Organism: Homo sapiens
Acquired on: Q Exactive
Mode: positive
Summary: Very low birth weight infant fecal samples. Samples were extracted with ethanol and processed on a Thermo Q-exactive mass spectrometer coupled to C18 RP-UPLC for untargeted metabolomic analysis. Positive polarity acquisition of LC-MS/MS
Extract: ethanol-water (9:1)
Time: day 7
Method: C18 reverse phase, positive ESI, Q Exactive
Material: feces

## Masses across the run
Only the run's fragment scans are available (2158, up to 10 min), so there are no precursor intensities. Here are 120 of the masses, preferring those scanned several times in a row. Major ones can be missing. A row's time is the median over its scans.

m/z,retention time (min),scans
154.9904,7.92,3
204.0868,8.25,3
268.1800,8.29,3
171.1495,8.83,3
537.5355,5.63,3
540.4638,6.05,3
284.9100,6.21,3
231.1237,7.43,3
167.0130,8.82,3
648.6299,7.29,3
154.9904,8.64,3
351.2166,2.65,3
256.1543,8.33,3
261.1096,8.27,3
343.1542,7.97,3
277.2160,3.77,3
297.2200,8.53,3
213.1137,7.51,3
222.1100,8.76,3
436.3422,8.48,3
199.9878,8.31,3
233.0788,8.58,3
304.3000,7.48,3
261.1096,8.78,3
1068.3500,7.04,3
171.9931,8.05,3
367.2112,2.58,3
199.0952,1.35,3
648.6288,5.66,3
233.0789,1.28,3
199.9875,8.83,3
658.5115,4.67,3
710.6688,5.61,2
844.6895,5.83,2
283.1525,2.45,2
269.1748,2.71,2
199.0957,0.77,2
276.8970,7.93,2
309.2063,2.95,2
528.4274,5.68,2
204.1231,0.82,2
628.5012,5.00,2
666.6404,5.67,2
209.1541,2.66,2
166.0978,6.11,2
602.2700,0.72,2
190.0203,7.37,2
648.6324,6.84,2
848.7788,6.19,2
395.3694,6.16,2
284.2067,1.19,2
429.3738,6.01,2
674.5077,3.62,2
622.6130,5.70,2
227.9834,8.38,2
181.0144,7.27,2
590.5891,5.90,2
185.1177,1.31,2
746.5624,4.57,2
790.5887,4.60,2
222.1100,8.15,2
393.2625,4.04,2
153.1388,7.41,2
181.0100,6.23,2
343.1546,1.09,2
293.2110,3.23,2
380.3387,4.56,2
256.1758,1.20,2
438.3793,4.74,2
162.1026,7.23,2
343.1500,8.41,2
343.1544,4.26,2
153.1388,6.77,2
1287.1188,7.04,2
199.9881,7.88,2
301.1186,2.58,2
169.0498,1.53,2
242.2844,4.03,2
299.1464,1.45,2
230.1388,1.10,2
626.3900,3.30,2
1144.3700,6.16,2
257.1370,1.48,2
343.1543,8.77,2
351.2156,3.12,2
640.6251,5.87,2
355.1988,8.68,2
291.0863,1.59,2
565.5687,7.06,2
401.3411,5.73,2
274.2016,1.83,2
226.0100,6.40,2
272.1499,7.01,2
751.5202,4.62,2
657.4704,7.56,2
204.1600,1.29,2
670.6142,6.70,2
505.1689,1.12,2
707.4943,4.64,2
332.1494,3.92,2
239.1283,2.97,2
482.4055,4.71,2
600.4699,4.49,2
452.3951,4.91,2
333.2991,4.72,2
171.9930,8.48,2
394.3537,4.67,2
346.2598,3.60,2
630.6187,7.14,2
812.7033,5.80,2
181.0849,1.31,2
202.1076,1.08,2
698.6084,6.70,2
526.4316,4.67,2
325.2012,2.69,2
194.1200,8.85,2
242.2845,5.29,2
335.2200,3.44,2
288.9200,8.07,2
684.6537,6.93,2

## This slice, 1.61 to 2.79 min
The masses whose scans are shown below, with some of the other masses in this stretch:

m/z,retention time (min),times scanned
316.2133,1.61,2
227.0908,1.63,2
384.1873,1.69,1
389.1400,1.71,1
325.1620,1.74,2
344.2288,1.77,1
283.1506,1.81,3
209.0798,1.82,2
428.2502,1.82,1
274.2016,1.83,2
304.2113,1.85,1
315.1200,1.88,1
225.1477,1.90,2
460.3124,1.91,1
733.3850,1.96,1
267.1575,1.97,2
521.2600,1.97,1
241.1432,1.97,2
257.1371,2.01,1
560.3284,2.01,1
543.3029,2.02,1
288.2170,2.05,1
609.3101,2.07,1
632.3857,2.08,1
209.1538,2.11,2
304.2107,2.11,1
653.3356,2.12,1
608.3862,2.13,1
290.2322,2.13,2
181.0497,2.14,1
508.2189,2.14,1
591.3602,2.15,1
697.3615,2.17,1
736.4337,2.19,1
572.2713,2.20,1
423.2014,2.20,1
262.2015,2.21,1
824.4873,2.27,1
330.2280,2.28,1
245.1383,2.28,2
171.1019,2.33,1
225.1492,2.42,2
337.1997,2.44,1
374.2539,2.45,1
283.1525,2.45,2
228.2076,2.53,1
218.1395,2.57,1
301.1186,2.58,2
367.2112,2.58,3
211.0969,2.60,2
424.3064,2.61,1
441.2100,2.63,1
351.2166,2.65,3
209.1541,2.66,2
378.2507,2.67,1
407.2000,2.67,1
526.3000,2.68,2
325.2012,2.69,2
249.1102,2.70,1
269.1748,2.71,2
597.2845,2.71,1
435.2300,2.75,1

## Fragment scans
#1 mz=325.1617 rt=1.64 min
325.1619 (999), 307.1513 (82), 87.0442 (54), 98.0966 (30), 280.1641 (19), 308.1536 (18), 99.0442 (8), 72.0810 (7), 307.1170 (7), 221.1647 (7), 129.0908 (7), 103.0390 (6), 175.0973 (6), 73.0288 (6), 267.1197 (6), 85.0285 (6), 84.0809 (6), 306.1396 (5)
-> Ion C15H26NaO6+, likely [M+Na]+ of C15H26O6; structure open. A better scan would help confirm this. (p = 0.79).
Peak formulas, by exact mass: 325.1619 = precursor; 307.1513 = C15H24NaO5+ (H2O lost); 267.1197 = C12H20NaO5+ (C3H6O lost); 175.0973 = C8H15O4+; 129.0908 = C7H13O2+; 103.0390 = C4H7O3+; 99.0442 = C5H7O2+; 87.0442 = C4H7O2+; 85.0285 = C4H5O2+; 73.0288 = C3H5O2+

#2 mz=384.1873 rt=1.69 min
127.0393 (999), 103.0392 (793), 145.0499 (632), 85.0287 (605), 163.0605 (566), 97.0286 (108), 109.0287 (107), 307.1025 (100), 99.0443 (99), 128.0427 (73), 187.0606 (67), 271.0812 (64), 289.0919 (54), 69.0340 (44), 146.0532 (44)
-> Ion C15H30NO10+, likely [M+NH4]+ of C15H26O10; structure open. (p = 1.00). Class: Saccharolipids.
Possible structures for C15H26O10 [M+NH4]+ (probability): CC(C)OC1OC(COC(=O)CC(C)(O)CC(=O)O)C(O)C(O)C1O (0.22); CC(C)OC1OC(CO)C(OC(=O)CC(C)(O)CC(=O)O)C(O)C1O (0.13); not listed (0.65)
Peak formulas, by exact mass: 307.1025 = C12H19O9+; 289.0919 = C12H17O8+; 271.0812 = C12H15O7+; 187.0606 = C8H11O5+; 163.0605 = C6H11O5+; 145.0499 = C6H9O4+; 127.0393 = C6H7O3+; 109.0287 = C6H5O2+; 103.0392 = C4H7O3+; 99.0443 = C5H7O2+; 97.0286 = C5H5O2+; 85.0287 = C4H5O2+; 69.0340 = C4H5O+

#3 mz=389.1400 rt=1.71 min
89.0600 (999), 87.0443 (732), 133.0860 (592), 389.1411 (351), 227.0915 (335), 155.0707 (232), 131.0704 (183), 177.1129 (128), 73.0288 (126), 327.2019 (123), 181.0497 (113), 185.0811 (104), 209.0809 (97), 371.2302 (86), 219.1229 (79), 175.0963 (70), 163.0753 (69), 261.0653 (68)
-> Elutes with scan 2, and together they fit one molecule, C15H26O10, as [M+NH4]+ there and [M+Na]+ here. So this ion is probably C15H26NaO10+.
Peak formulas, by exact mass: 389.1411 = precursor; 227.0915 = C11H15O5+; 219.1229 = C10H19O5+; 209.0809 = C11H13O4+; 185.0811 = C9H13O4+; 181.0497 = C9H9O4+; 177.1129 = C8H17O4+; 175.0963 = C8H15O4+; 163.0753 = C10H11O2+; 155.0707 = C8H11O3+; 133.0860 = C6H13O3+; 131.0704 = C6H11O3+; 89.0600 = C4H9O2+; 87.0443 = C4H7O2+; 73.0288 = C3H5O2+

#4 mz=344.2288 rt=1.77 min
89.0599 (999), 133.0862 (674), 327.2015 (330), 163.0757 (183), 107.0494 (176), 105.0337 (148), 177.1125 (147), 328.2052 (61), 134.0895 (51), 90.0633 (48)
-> [M+NH4]+ of C14H30O8; best candidate, uncertain: heptaethylene glycol, OCCOCCOCCOCCOCCOCCOCCO. (p = 0.65).
Possible structures for C14H30O8 [M+NH4]+ (probability): heptaethylene glycol, OCCOCCOCCOCCOCCOCCOCCO (0.65); not listed (0.35)
Peak formulas, by exact mass: 327.2015 = C14H31O8+ (NH3 lost); 177.1125 = C8H17O4+; 163.0757 = C10H11O2+; 133.0862 = C6H13O3+; 107.0494 = C7H7O+; 105.0337 = C7H5O+; 89.0599 = C4H9O2+

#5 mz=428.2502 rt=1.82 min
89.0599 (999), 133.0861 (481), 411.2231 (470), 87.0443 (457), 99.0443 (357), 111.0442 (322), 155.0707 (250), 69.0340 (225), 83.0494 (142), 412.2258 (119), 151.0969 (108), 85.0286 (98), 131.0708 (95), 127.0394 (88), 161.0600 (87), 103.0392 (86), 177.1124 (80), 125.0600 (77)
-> Ion C18H38NO10+, likely [M+NH4]+ of C18H34O10; structure open. (p = 0.96).
Peak formulas, by exact mass: 411.2231 = C18H35O10+ (NH3 lost); 177.1124 = C8H17O4+; 161.0600 = C10H9O2+; 155.0707 = C8H11O3+; 151.0969 = C6H15O4+; 133.0861 = C6H13O3+; 131.0708 = C6H11O3+; 127.0394 = C6H7O3+; 125.0600 = C7H9O2+; 111.0442 = C6H7O2+; 103.0392 = C4H7O3+; 99.0443 = C5H7O2+; 89.0599 = C4H9O2+; 87.0443 = C4H7O2+; 85.0286 = C4H5O2+; 83.0494 = C5H7O+; 69.0340 = C4H5O+

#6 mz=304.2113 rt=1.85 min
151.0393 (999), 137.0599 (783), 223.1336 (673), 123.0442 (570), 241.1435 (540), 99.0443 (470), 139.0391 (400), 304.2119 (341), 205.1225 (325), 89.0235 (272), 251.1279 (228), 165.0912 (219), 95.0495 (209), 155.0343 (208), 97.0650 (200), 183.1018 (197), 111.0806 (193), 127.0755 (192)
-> Fragments with one fitting formula: 89.0235 C3H5O3+. No confident formula. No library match.

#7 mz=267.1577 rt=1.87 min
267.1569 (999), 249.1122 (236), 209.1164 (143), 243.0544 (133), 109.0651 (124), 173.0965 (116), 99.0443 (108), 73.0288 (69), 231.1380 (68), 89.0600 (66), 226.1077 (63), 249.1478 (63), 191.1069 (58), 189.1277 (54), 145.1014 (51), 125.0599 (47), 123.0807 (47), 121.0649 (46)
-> Neutral losses: H2O to 249.1478, 2 H2O to 231.1380. Fragments with one fitting formula: 145.1014 C11H13+, 89.0600 C4H9O2+, 73.0288 C3H5O2+. Commonly read as 89.0600 (polyethylene glycol unit), though other structures fit. No confident formula. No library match.

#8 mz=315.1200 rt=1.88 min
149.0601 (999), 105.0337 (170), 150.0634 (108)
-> Best ion formula, uncertain: C16H20NaO5+. Another ion of the same compound would help confirm this. (p = 0.77).
Peak formulas, by exact mass: 149.0601 = C9H9O2+; 105.0337 = C7H5O+

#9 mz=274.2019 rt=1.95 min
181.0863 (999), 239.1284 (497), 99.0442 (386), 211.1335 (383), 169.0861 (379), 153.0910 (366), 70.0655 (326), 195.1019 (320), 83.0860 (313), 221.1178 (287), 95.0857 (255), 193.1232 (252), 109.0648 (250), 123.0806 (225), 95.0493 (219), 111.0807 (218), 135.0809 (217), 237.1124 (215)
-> Best ion formula, uncertain: C14H28NO4+. (p = 0.81).
Peak formulas, by exact mass: 211.1335 = C12H19O3+; 193.1232 = C12H17O2+; 135.0809 = C9H11O+; 123.0806 = C8H11O+; 111.0807 = C7H11O+; 109.0648 = C7H9O+; 99.0442 = C5H7O2+; 95.0857 = C7H11+; 95.0493 = C6H7O+; 83.0860 = C6H11+

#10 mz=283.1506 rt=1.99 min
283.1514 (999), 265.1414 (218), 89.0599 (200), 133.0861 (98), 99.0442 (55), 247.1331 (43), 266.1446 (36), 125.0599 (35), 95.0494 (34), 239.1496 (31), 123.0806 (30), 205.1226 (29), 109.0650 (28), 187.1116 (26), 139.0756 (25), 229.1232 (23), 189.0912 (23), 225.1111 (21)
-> Best ion formula, uncertain: C13H24NaO5+. A better scan would help confirm this. (p = 0.76).
Peak formulas, by exact mass: 283.1514 = precursor; 265.1414 = C13H22NaO4+ (H2O lost); 205.1226 = C13H17O2+; 187.1116 = C13H15O+; 139.0756 = C8H11O2+; 133.0861 = C6H13O3+; 125.0599 = C7H9O2+; 123.0806 = C8H11O+; 109.0650 = C7H9O+; 99.0442 = C5H7O2+; 95.0494 = C6H7O+; 89.0599 = C4H9O2+

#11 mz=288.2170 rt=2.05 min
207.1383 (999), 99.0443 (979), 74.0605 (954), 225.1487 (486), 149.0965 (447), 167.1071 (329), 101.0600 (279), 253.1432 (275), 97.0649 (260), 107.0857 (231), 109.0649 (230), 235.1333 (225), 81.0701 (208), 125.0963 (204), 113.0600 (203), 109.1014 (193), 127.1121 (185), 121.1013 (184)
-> Best ion formula, uncertain: C15H30NO4+. A better scan would help confirm this. (p = 0.79).
Peak formulas, by exact mass: 225.1487 = C13H21O3+; 207.1383 = C13H19O2+; 149.0965 = C10H13O+; 127.1121 = C8H15O+; 125.0963 = C8H13O+; 121.1013 = C9H13+; 113.0600 = C6H9O2+; 109.1014 = C8H13+; 109.0649 = C7H9O+; 107.0857 = C8H11+; 101.0600 = C5H9O2+; 99.0443 = C5H7O2+; 97.0649 = C6H9O+; 81.0701 = C6H9+

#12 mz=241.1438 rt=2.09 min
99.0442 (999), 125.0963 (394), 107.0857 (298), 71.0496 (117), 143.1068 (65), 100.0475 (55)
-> Ion C13H21O4+, likely [M+H]+ of C13H20O4; structure open. (p = 0.85).
Possible structures for C13H20O4 [M+H]+ (probability): 6,6-dimethylundecane-2,5,7,10-tetrone, CC(=O)CCC(=O)C(C)(C)C(=O)CCC(C)=O (in silico) (0.13); tridecane-2,5,9,12-tetrone, CC(=O)CCC(=O)CCCC(=O)CCC(C)=O (0.08); CC12CCC3(OO1)C(C)(C)CCC(=O)C3(C)O2 (0.03); not listed (0.76)
Peak formulas, by exact mass: 143.1068 = C8H15O2+ (C5H6O2 lost); 125.0963 = C8H13O+; 107.0857 = C8H11+; 99.0442 = C5H7O2+; 71.0496 = C4H7O+

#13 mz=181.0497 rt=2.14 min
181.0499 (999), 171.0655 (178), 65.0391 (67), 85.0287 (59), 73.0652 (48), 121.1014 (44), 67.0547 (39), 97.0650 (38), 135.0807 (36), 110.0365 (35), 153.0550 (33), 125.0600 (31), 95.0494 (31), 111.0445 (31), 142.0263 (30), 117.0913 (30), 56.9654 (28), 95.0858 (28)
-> [M+H-H2O]+ of C9H10O5; best candidate, uncertain: Syringic acid, COc1cc(C(=O)O)cc(OC)c1O. (p = 0.56).
Possible structures for C9H10O5 [M+H-H2O]+ (probability): Syringic acid, COc1cc(C(=O)O)cc(OC)c1O (0.56); 3-Hydroxy-4,5-dimethoxybenzoic acid, COc1cc(C(=O)O)cc(O)c1OC (0.05); not listed (0.39)
Peak formulas, by exact mass: 181.0499 = precursor; 153.0550 = C8H9O3+ (CO lost); 142.0263 = C6H6O4+•; 125.0600 = C7H9O2+ (C2O2 lost); 111.0445 = C6H7O2+ (C3H2O2 lost); 110.0365 = C6H6O2+•; 97.0650 = C6H9O+ (C3O3 lost); 95.0494 = C6H7O+ (C3H2O3 lost); 85.0287 = C4H5O2+ (C5H4O2 lost); 67.0547 = C5H7+; 65.0391 = C5H5+

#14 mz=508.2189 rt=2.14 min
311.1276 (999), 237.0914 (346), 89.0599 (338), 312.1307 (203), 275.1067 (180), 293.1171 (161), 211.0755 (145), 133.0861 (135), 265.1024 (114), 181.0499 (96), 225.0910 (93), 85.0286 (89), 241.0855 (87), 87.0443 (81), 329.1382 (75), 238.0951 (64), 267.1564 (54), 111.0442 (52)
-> Ion C25H34NO10+, likely [M+NH4]+ of C25H30O10; structure open. (p = 0.95).
Peak formulas, by exact mass: 329.1382 = C19H21O5+; 311.1276 = C19H19O4+; 275.1067 = C19H15O2+; 265.1024 = C21H13+; 241.0855 = C15H13O3+; 237.0914 = C16H13O2+; 225.0910 = C15H13O2+; 211.0755 = C14H11O2+; 181.0499 = C9H9O4+; 133.0861 = C6H13O3+; 111.0442 = C6H7O2+; 89.0599 = C4H9O2+; 87.0443 = C4H7O2+; 85.0286 = C4H5O2+

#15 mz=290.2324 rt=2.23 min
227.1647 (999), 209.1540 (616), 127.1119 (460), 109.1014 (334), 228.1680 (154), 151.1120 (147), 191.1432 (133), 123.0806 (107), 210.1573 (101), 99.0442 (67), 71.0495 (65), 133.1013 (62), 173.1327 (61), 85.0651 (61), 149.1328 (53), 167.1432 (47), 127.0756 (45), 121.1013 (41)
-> Ion C15H32NO4+, likely [M+NH4]+ of C15H28O4; structure open. (p = 0.85).
Peak formulas, by exact mass: 227.1647 = C13H23O3+; 209.1540 = C13H21O2+; 191.1432 = C13H19O+; 173.1327 = C13H17+; 151.1120 = C10H15O+; 149.1328 = C11H17+; 133.1013 = C10H13+; 127.1119 = C8H15O+; 127.0756 = C7H11O2+; 123.0806 = C8H11O+; 121.1013 = C9H13+; 109.1014 = C8H13+; 99.0442 = C5H7O2+; 85.0651 = C5H9O+; 71.0495 = C4H7O+

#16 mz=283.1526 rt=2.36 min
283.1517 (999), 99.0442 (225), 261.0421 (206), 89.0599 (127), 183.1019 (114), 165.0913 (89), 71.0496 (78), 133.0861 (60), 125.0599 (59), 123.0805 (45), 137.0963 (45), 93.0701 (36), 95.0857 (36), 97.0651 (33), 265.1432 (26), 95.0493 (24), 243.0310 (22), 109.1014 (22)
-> Neutral losses: H2O to 265.1432. Fragments with one fitting formula: 109.1014 C8H13+, 95.0857 C7H11+, 93.0701 C7H9+, 89.0599 C4H9O2+, 71.0496 C4H7O+. Commonly read as 89.0599 (polyethylene glycol unit), though other structures fit. No confident formula. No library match.

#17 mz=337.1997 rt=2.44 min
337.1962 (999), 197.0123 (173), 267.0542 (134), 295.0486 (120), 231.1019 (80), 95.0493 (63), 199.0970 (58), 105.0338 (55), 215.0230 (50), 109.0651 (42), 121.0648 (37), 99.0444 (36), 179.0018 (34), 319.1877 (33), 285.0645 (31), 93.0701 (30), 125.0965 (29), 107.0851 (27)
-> Fragments with one fitting formula: 107.0851 C8H11+, 93.0701 C7H9+. No confident formula. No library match.

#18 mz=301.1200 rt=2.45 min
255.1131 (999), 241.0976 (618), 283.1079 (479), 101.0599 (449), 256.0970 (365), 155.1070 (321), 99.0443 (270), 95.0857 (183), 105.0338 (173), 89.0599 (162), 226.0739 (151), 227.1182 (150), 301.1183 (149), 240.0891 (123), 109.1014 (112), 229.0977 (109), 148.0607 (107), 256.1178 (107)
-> Best ion formula, uncertain: C16H17N2O4+. A better scan would help confirm this. (p = 0.54).
Peak formulas, by exact mass: 301.1183 = precursor; 283.1079 = C16H15N2O3+ (H2O lost); 256.0970 = C15H14NO3+ (CH3NO lost); 255.1131 = C15H15N2O2+ (CH2O2 lost); 241.0976 = C14H13N2O2+ (C2H4O2 lost); 240.0891 = C14H12N2O2+•; 229.0977 = C13H13N2O2+ (C3H4O2 lost); 227.1182 = C14H15N2O+ (C2H2O3 lost); 226.0739 = C13H10N2O2+•; 148.0607 = C5H10NO4+; 109.1014 = C8H13+; 105.0338 = C7H5O+; 101.0599 = C5H9O2+; 99.0443 = C5H7O2+; 95.0857 = C7H11+

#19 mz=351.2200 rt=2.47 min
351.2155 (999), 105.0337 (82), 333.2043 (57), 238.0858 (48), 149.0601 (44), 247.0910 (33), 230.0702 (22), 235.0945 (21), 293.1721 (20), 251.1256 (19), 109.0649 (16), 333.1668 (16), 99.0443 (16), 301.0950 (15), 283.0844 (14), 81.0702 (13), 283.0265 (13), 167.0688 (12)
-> Fragments with one fitting formula: 81.0702 C6H9+. No confident formula. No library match.

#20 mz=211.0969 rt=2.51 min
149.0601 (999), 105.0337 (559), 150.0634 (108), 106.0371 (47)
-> Tentatively 2-(2-Hydroxyethoxy)ethyl benzoate, O=C(OCCOCCO)c1ccccc1 or a related isomer (C11H14O4, [M+H]+). (p = 0.52). Class: Benzene and substituted derivatives.
Possible structures for C11H14O4 [M+H]+ (probability): 2-(2-Hydroxyethoxy)ethyl benzoate, O=C(OCCOCCO)c1ccccc1 (0.44); not listed (0.56)
Peak formulas, by exact mass: 149.0601 = C9H9O2+ (C2H6O2 lost); 105.0337 = C7H5O+

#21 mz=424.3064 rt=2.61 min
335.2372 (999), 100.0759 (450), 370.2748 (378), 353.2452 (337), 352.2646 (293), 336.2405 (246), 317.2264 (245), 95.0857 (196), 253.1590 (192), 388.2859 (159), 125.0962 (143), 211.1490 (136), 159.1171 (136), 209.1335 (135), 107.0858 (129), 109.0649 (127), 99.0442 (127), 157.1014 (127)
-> Composition C24H42NO5+; not identified further. (p = 0.99). Class: Steroids and steroid derivatives.
Possible structures (probability): 7-Ketodeoxycholic acid, CC(CCC(=O)O)C1CCC2C3C(=O)CC4CC(O)CCC4(C)C3CC(O)C12C as [M+NH4]+ (0.07); CC(CCC(N)=O)C1CCC2C3C(O)C(O)C4CC(O)CCC4(C)C3CC(O)C12C as [M+H]+ (in silico) (0.06); CC(CCC(=O)O)C1CCC2C3C(CC(O)C12C)C1(C)CCC(O)CC1CC3(N)O as [M+H]+ (0.04); not listed (0.83)
Peak formulas, by exact mass: 388.2859 = C24H38NO3+ (2 H2O lost); 370.2748 = C24H36NO2+ (3 H2O lost); 352.2646 = C24H34NO+; 335.2372 = C24H31O+; 211.1490 = C16H19+; 209.1335 = C16H17+; 159.1171 = C12H15+; 157.1014 = C12H13+; 125.0962 = C8H13O+; 109.0649 = C7H9O+; 107.0858 = C8H11+; 100.0759 = C5H10NO+; 99.0442 = C5H7O2+; 95.0857 = C7H11+

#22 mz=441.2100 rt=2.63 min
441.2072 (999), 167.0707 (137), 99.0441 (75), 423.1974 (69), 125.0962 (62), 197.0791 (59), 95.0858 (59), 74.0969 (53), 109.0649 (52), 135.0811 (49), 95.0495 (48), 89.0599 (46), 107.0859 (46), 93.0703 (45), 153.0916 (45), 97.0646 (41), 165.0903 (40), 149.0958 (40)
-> Best ion formula, uncertain: C24H34NaO4S+. Another ion of the same compound would help confirm this. (p = 0.71).
Peak formulas, by exact mass: 441.2072 = precursor; 423.1974 = C24H32NaO3S+ (H2O lost); 197.0791 = C8H14NaO4+; 167.0707 = C9H11O3+; 165.0903 = C10H13O2+; 153.0916 = C9H13O2+; 149.0958 = C10H13O+; 135.0811 = C9H11O+; 125.0962 = C8H13O+; 109.0649 = C7H9O+; 107.0859 = C8H11+; 99.0441 = C5H7O2+; 97.0646 = C6H9O+; 95.0858 = C7H11+; 95.0495 = C6H7O+; 93.0703 = C7H9+

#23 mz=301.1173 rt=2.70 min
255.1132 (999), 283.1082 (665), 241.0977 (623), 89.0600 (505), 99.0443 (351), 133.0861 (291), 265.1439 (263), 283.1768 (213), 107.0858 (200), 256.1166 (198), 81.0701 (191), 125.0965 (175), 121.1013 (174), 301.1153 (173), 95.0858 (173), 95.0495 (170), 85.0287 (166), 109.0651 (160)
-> Ion C16H17N2O4+, likely [M+H]+ of C16H16N2O4; structure open. (p = 0.92).
Peak formulas, by exact mass: 301.1153 = precursor; 283.1082 = C16H15N2O3+ (H2O lost); 255.1132 = C15H15N2O2+ (CH2O2 lost); 241.0977 = C14H13N2O2+ (C2H4O2 lost); 125.0965 = C8H13O+; 121.1013 = C9H13+; 109.0651 = C7H9O+; 107.0858 = C8H11+; 99.0443 = C5H7O2+; 95.0858 = C7H11+; 95.0495 = C6H7O+; 85.0287 = C4H5O2+; 81.0701 = C6H9+

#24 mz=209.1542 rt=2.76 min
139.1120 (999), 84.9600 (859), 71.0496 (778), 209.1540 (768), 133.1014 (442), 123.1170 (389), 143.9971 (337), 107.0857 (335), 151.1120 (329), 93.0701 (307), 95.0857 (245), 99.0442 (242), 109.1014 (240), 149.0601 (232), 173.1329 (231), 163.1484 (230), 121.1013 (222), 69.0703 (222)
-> Ion C13H21O2+, likely [M+H]+ of C13H20O2; structure open. (p = 0.85).
Peak formulas, by exact mass: 209.1540 = precursor; 173.1329 = C13H17+ (2 H2O lost); 163.1484 = C12H19+ (CH2O2 lost); 151.1120 = C10H15O+ (C3H6O lost); 139.1120 = C9H15O+ (C4H6O lost); 133.1014 = C10H13+ (C3H8O2 lost); 123.1170 = C9H15+ (C4H6O2 lost); 121.1013 = C9H13+ (C4H8O2 lost); 109.1014 = C8H13+; 107.0857 = C8H11+; 99.0442 = C5H7O2+; 95.0857 = C7H11+; 93.0701 = C7H9+; 71.0496 = C4H7O+; 69.0703 = C5H9+

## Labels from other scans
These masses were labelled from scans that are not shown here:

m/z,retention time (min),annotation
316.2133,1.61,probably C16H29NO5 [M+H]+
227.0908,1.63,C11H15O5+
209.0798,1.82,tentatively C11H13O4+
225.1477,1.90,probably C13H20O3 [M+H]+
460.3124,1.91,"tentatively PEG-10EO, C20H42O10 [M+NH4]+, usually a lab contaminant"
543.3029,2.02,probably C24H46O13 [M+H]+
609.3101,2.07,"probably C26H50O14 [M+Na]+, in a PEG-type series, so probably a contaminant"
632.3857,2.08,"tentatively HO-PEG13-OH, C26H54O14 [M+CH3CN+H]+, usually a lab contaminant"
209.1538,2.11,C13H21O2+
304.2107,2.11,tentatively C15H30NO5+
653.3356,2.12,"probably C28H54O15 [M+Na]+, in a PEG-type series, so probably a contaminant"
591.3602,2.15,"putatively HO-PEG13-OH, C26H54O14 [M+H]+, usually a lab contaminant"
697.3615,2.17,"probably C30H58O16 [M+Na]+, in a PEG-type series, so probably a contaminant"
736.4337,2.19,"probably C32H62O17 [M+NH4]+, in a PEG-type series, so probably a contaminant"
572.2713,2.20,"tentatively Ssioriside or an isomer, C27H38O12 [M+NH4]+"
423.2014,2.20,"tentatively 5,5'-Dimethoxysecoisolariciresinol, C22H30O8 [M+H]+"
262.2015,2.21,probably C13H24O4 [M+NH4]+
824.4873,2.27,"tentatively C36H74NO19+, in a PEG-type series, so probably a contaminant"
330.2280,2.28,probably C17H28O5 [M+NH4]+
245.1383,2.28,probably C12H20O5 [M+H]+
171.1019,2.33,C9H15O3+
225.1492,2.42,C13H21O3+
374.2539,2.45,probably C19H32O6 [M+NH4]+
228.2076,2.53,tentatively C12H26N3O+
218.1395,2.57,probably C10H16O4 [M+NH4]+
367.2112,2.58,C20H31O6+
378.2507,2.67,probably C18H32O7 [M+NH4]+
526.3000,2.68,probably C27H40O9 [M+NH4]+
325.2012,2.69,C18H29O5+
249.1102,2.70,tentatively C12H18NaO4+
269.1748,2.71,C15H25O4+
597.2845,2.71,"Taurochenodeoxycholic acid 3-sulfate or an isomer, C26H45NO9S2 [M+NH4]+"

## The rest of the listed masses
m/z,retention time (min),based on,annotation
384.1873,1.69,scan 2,probably C15H26O10 [M+NH4]+
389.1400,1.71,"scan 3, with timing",probably [M+Na]+ of the molecule that gives 384.1873 (C15H26O10)
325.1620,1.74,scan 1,probably C15H26O6 [M+Na]+
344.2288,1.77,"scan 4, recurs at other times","tentatively heptaethylene glycol, C14H30O8 [M+NH4]+, usually a lab contaminant (perhaps background, or a peak's tail)"
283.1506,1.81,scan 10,tentatively C13H24NaO5+
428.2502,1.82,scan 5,"probably C18H34O10 [M+NH4]+, in a PEG-type series, so probably a contaminant"
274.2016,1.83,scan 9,tentatively C14H28NO4+
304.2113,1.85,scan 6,no label
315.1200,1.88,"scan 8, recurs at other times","tentatively C16H20NaO5+ (perhaps background, or a peak's tail)"
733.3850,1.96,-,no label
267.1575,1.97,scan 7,no label
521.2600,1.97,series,"probably an ethoxylated polymer, one of a series with steps of C2H4O"
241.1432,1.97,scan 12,probably C13H20O4 [M+H]+
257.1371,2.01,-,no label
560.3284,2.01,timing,probably [M+NH4]+ of the molecule that gives 543.3029 (C24H46O13)
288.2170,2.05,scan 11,tentatively C15H30NO4+
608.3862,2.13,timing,"probably [M+NH4]+ of the molecule that gives 591.3602 (putatively HO-PEG13-OH), usually a lab contaminant"
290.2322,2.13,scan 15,probably C15H28O4 [M+NH4]+
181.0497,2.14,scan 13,"tentatively Syringic acid, C9H10O5 [M+H-H2O]+"
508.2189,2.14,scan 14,probably C25H30O10 [M+NH4]+
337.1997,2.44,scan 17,no label
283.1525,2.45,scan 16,no label
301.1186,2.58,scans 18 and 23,probably C16H16N2O4 [M+H]+
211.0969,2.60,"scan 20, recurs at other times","tentatively 2-(2-Hydroxyethoxy)ethyl benzoate or an isomer, C11H14O4 [M+H]+, usually a lab contaminant (perhaps background, or a peak's tail)"
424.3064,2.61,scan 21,C24H42NO5+
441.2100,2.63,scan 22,tentatively C24H34NaO4S+
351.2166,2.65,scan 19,no label
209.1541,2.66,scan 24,probably C13H20O2 [M+H]+
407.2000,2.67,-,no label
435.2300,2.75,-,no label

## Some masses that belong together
- At 1.69 min, 2 masses probably come from one molecule, C15H26O10: 384.1873 [M+NH4]+ and 389.1400 [M+Na]+.
- At 2.02 min, 2 masses probably come from one molecule, C24H46O13: 543.3029 [M+H]+ and 560.3284 [M+NH4]+.
- At 2.15 min, 2 masses probably come from one molecule, putatively HO-PEG13-OH (C26H54O14), usually a lab contaminant: 591.3602 [M+H]+ and 608.3862 [M+NH4]+.